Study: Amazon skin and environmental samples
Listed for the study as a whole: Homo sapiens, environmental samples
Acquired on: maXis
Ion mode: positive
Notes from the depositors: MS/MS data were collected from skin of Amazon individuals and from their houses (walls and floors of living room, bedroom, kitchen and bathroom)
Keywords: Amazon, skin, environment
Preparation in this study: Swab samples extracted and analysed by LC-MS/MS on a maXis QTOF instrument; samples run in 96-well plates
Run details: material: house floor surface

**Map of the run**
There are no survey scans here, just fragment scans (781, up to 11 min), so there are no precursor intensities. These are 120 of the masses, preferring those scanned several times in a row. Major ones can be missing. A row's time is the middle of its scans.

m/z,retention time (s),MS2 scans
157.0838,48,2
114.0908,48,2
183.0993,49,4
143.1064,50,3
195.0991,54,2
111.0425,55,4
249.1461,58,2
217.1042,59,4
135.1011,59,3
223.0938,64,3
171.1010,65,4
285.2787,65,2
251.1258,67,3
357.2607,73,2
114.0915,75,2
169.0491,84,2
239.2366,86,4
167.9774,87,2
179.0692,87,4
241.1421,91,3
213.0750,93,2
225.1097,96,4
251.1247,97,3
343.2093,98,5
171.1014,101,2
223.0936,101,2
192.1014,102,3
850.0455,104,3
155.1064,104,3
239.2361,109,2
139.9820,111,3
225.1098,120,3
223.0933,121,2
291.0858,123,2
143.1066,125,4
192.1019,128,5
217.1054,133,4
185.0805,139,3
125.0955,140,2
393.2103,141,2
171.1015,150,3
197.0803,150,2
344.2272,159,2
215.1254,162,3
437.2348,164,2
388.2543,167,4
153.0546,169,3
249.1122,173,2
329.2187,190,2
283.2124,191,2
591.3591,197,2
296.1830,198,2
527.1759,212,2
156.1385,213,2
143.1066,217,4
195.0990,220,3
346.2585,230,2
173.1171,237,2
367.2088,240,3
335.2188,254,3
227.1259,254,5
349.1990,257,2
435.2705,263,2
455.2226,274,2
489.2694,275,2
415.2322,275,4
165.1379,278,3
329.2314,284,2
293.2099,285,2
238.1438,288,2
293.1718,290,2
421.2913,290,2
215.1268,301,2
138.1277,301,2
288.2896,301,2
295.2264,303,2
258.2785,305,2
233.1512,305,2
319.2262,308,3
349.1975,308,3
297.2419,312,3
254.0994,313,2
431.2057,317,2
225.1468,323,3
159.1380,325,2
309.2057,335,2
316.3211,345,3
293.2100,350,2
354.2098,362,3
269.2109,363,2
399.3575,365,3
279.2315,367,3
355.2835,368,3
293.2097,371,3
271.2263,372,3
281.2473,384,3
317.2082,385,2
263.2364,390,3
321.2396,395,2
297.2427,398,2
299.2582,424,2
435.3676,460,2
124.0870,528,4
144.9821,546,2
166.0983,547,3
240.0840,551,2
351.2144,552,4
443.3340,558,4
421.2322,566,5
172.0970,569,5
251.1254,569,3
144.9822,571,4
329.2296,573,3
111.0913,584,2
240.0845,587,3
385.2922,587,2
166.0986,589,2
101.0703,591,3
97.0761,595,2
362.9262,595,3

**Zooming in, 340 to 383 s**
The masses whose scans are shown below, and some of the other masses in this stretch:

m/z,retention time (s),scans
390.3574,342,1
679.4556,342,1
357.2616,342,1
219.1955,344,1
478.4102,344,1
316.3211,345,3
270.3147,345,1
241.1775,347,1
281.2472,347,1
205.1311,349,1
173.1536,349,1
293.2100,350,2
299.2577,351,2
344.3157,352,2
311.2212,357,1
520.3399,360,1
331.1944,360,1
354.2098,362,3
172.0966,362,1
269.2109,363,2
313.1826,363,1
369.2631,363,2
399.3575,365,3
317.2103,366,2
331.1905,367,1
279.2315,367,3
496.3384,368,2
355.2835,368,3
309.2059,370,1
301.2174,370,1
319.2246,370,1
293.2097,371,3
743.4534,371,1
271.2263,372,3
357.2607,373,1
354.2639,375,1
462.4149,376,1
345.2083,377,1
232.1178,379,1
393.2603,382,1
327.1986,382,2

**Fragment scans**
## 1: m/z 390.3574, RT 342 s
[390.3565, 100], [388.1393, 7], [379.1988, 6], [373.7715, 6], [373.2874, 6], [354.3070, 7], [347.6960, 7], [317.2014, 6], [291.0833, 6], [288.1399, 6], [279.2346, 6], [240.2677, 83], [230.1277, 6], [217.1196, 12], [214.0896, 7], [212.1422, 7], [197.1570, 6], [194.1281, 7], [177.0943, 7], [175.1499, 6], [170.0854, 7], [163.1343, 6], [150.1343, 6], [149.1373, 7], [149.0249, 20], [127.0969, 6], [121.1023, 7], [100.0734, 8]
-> By mass alone: 121.1023 C9H13+.

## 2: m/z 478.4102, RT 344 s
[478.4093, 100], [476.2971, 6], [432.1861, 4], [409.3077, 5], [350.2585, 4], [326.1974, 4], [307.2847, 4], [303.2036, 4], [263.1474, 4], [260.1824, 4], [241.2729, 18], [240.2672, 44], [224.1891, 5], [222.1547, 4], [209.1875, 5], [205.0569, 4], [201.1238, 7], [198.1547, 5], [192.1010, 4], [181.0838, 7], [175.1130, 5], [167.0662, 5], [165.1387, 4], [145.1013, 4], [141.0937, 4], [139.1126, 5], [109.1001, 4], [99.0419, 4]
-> By mass alone: 165.1387 C10H17N2+, 145.1013 C11H13+, 139.1126 C9H15O+.

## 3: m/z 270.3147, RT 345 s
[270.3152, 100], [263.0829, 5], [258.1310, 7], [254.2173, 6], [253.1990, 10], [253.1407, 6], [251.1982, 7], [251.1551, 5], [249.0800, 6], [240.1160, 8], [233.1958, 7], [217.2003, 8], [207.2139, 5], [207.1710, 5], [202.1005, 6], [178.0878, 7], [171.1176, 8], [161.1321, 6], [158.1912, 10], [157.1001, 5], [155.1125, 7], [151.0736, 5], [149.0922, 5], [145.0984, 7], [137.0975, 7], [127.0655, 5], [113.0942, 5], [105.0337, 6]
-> Ion formula probably C18H40N+. This scan alone may not settle the call.

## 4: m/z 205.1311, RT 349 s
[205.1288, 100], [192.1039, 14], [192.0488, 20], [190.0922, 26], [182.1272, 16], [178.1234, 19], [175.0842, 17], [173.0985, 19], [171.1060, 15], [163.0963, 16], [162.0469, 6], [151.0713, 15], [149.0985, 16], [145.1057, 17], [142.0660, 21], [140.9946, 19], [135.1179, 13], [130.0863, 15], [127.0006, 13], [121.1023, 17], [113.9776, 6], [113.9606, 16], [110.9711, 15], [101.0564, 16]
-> By mass alone: 135.1179 C10H15+.

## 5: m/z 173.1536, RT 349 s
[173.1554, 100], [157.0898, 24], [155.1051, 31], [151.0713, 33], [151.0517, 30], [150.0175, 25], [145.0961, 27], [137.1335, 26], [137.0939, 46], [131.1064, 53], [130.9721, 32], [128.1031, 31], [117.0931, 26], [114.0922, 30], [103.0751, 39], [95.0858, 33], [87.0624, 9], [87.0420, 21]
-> Losses from the precursor: C3H6 to 131.1064. By mass alone: 114.0922 C6H12NO+.

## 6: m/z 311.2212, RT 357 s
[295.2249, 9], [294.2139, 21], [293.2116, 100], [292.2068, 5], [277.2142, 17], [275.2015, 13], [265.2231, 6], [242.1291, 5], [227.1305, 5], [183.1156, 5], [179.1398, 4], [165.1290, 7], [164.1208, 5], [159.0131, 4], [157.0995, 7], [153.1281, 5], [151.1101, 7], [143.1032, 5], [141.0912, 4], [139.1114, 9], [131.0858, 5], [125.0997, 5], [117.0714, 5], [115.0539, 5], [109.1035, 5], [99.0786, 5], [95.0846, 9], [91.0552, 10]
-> Likely formula C18H30O4 ([M+H]+, ion C18H31O4+). This scan alone may not settle the call.
Annotated peaks:
- 91.0552 = C7H7+
- 95.0846 = C7H11+
- 115.0539 = C9H7+
- 131.0858 = C10H11+
- 139.1114 = C9H15O+
- 141.0912 = C8H13O2+
- 153.1281 = C10H17O+
- 275.2015 = C18H27O2+ loss of 2 H2O
- 293.2116 = C18H29O3+ loss of H2O

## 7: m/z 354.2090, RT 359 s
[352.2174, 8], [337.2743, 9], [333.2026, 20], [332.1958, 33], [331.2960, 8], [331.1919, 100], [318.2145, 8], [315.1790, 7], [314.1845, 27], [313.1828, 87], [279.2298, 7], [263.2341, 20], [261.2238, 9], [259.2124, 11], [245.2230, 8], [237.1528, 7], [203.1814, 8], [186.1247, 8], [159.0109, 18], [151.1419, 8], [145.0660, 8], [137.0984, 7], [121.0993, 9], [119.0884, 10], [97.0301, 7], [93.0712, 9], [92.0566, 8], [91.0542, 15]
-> Ion formula probably C22H28NO3+. This scan alone may not settle the call. Much of the strong signal is not assigned to this ion.

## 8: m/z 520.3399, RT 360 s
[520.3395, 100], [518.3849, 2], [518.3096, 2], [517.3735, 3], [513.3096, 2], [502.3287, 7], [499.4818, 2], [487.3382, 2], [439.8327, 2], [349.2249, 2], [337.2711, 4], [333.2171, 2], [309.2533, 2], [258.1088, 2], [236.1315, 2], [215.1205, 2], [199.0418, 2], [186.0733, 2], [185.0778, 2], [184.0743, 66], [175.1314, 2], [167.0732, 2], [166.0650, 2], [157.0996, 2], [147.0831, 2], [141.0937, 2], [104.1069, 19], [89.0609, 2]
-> Level 3: LPC 18:2 | C26H50NO7P | [M+H]+.
Annotated peaks:
- 104.1069 = C5H14NO+
- 184.0743 = C5H15NO4P+
- 502.3287 = C26H49NO6P+ loss of H2O
- 520.3395 = C26H51NO7P+ precursor

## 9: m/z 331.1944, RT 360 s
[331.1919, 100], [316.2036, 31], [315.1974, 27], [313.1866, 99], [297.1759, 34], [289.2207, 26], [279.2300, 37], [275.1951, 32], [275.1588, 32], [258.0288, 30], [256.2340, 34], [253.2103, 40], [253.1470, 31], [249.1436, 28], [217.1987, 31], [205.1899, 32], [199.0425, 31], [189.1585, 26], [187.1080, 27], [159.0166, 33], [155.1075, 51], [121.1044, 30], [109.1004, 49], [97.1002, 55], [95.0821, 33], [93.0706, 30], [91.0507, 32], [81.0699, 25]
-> Losses from the precursor: C6H6 to 253.1470. By mass alone: 155.1075 C9H15O2+, 97.1002 C7H13+, 93.0706 C7H9+, 81.0699 C6H9+.

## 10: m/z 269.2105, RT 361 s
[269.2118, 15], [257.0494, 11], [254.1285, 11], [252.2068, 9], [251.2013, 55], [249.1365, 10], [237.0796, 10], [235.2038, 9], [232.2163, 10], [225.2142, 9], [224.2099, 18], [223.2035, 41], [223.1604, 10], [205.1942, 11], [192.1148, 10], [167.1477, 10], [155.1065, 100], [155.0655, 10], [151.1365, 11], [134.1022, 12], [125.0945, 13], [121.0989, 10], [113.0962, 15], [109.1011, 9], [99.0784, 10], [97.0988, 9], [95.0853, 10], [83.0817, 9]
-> Ion formula probably C16H29O3+.
Annotated peaks:
- 95.0853 = C7H11+
- 109.1011 = C8H13+
- 113.0962 = C7H13O+
- 155.1065 = C9H15O2+
- 205.1942 = C15H25+ loss of CH2O2 + H2O
- 251.2013 = C16H27O2+ loss of H2O
- 269.2118 = C16H29O3+ precursor

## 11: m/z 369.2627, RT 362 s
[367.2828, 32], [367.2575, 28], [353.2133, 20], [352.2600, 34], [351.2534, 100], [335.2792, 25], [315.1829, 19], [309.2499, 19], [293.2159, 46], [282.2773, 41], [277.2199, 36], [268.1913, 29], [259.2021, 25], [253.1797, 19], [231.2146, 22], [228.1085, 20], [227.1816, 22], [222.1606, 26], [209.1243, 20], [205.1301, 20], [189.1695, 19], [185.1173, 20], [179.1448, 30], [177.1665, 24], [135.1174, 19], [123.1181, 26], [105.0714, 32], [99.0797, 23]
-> Composition C21H37O5+; not identified further. This scan alone may not settle the call. Much of the strong signal is not assigned to this ion.

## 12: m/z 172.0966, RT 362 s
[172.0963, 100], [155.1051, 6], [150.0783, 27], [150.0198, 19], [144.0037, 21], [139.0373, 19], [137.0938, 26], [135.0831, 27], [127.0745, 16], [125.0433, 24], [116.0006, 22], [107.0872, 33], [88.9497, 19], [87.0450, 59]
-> Ion formula probably C8H14NO3+. This scan alone may not settle the call.

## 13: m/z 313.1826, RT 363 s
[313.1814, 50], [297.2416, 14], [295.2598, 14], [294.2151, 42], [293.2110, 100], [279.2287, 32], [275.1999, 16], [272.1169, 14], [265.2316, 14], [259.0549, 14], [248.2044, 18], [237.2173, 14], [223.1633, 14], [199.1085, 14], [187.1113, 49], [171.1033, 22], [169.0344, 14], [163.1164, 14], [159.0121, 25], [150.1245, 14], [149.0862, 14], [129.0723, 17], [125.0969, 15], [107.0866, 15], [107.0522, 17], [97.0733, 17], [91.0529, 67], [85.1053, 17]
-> Ion formula probably C20H25O3+. The call may need more than this one scan. Much of the strong signal is not assigned to this ion.

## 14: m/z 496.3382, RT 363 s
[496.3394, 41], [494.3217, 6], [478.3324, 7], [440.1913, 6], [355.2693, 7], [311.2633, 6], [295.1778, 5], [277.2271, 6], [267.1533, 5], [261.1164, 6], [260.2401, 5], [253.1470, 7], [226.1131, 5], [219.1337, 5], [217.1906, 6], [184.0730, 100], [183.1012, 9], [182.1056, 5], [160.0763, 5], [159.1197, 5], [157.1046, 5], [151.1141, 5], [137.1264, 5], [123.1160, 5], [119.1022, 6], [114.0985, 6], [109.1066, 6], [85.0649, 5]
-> Ion formula probably C24H51NO7P+.
Annotated peaks:
- 85.0649 = C5H9O+
- 123.1160 = C9H15+
- 160.0763 = C10H10NO+
- 183.1012 = C10H15O3+
- 184.0730 = C5H15NO4P+
- 478.3324 = C24H49NO6P+ loss of H2O
- 496.3394 = C24H51NO7P+ precursor

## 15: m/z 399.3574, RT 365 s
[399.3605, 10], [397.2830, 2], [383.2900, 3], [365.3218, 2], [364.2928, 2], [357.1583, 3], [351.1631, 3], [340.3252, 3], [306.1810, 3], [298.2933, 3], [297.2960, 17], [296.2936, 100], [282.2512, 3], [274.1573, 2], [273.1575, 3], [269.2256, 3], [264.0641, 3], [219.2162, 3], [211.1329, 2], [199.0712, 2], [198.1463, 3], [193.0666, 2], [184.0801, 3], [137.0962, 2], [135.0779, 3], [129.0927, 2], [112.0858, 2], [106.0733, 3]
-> Likely pendecamaine, CCCCCCCCCCCCCCCC(=O)NCCC[N+](C)(C)CC(=O)[O-] or a close isomer (C23H46N2O3, [M+H]+). This scan alone may not settle the call.
Annotated peaks:
- 296.2936 = C19H38NO+
- 399.3605 = C23H47N2O3+ precursor

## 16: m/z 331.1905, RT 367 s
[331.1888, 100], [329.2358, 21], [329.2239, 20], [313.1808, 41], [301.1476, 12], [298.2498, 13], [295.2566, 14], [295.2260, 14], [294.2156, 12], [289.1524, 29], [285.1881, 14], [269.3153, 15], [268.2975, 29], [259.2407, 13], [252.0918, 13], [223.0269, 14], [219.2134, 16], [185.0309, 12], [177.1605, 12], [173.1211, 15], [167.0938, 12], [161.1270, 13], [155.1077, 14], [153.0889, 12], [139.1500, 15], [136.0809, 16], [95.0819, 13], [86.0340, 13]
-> Ion formula probably C20H27O4+. Much of the strong signal is not assigned to this ion.

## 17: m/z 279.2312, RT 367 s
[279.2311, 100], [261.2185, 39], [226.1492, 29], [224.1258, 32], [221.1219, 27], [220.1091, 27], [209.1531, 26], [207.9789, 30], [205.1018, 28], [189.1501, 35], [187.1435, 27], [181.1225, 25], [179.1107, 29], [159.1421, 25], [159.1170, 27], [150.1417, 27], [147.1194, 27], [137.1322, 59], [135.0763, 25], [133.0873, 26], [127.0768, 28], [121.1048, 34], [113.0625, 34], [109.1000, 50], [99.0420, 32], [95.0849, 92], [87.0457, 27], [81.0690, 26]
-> Composition C18H31O2+; not identified further.

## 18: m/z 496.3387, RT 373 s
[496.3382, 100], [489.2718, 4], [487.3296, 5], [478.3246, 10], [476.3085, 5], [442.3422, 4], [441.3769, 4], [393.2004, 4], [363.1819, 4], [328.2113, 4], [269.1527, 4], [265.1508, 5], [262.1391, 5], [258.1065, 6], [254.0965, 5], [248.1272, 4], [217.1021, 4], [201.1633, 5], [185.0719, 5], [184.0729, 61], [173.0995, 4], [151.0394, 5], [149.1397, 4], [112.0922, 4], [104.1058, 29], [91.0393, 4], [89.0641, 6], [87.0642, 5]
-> Fragments are those of a lysophosphatidylcholine. Mass fits LPC 16:0, C24H50NO7P, as [M+H]+.
Annotated peaks:
- 91.0393 = C3H7O3+
- 151.0394 = C8H7O3+
- 184.0729 = C5H15NO4P+
- 201.1633 = C15H21+
- 248.1272 = C14H18NO3+
- 496.3382 = C24H51NO7P+ precursor

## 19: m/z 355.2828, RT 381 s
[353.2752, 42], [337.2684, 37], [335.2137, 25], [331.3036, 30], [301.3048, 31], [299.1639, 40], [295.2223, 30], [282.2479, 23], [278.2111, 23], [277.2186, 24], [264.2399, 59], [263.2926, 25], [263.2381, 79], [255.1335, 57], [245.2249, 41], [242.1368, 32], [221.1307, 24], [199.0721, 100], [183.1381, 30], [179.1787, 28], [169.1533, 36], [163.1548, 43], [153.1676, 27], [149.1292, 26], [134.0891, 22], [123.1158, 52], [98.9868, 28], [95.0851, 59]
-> Ion formula probably C21H39O4+. This scan alone may not settle the call. Much of the strong signal is not assigned to this ion.

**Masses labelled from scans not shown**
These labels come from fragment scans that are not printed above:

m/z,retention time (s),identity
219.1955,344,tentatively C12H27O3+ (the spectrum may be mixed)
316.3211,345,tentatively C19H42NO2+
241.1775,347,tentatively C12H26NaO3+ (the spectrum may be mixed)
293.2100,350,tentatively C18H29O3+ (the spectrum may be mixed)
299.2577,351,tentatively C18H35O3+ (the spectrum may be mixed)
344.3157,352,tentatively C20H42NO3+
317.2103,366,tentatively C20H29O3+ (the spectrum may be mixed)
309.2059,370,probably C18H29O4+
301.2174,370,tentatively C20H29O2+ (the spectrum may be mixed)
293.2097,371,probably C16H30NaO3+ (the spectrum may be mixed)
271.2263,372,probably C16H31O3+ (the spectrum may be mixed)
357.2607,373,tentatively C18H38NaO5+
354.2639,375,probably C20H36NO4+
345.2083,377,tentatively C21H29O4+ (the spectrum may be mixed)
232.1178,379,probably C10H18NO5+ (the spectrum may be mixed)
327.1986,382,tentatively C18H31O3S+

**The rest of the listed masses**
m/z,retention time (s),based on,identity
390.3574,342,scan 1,unlabelled
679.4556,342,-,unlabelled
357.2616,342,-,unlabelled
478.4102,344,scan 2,unlabelled
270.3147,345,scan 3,tentatively C18H40N+
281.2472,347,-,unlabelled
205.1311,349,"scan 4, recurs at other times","unlabelled (perhaps background, or a peak's tail)"
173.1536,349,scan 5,unlabelled
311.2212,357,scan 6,probably C18H30O4 [M+H]+
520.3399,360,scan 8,"LPC 18:2, C26H50NO7P [M+H]+"
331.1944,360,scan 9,unlabelled
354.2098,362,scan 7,tentatively C22H28NO3+ (the spectrum may be mixed)
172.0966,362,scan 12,tentatively C8H14NO3+
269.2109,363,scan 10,tentatively C16H29O3+
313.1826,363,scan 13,tentatively C20H25O3+ (the spectrum may be mixed)
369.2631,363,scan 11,probably C21H37O5+ (the spectrum may be mixed)
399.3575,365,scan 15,"likely pendecamaine or an isomer, C23H46N2O3 [M+H]+, usually a lab contaminant"
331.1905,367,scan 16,tentatively C20H27O4+ (the spectrum may be mixed)
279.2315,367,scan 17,probably C18H31O2+
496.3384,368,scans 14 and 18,"LPC 16:0, C24H50NO7P [M+H]+"
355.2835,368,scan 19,tentatively C21H39O4+ (the spectrum may be mixed)
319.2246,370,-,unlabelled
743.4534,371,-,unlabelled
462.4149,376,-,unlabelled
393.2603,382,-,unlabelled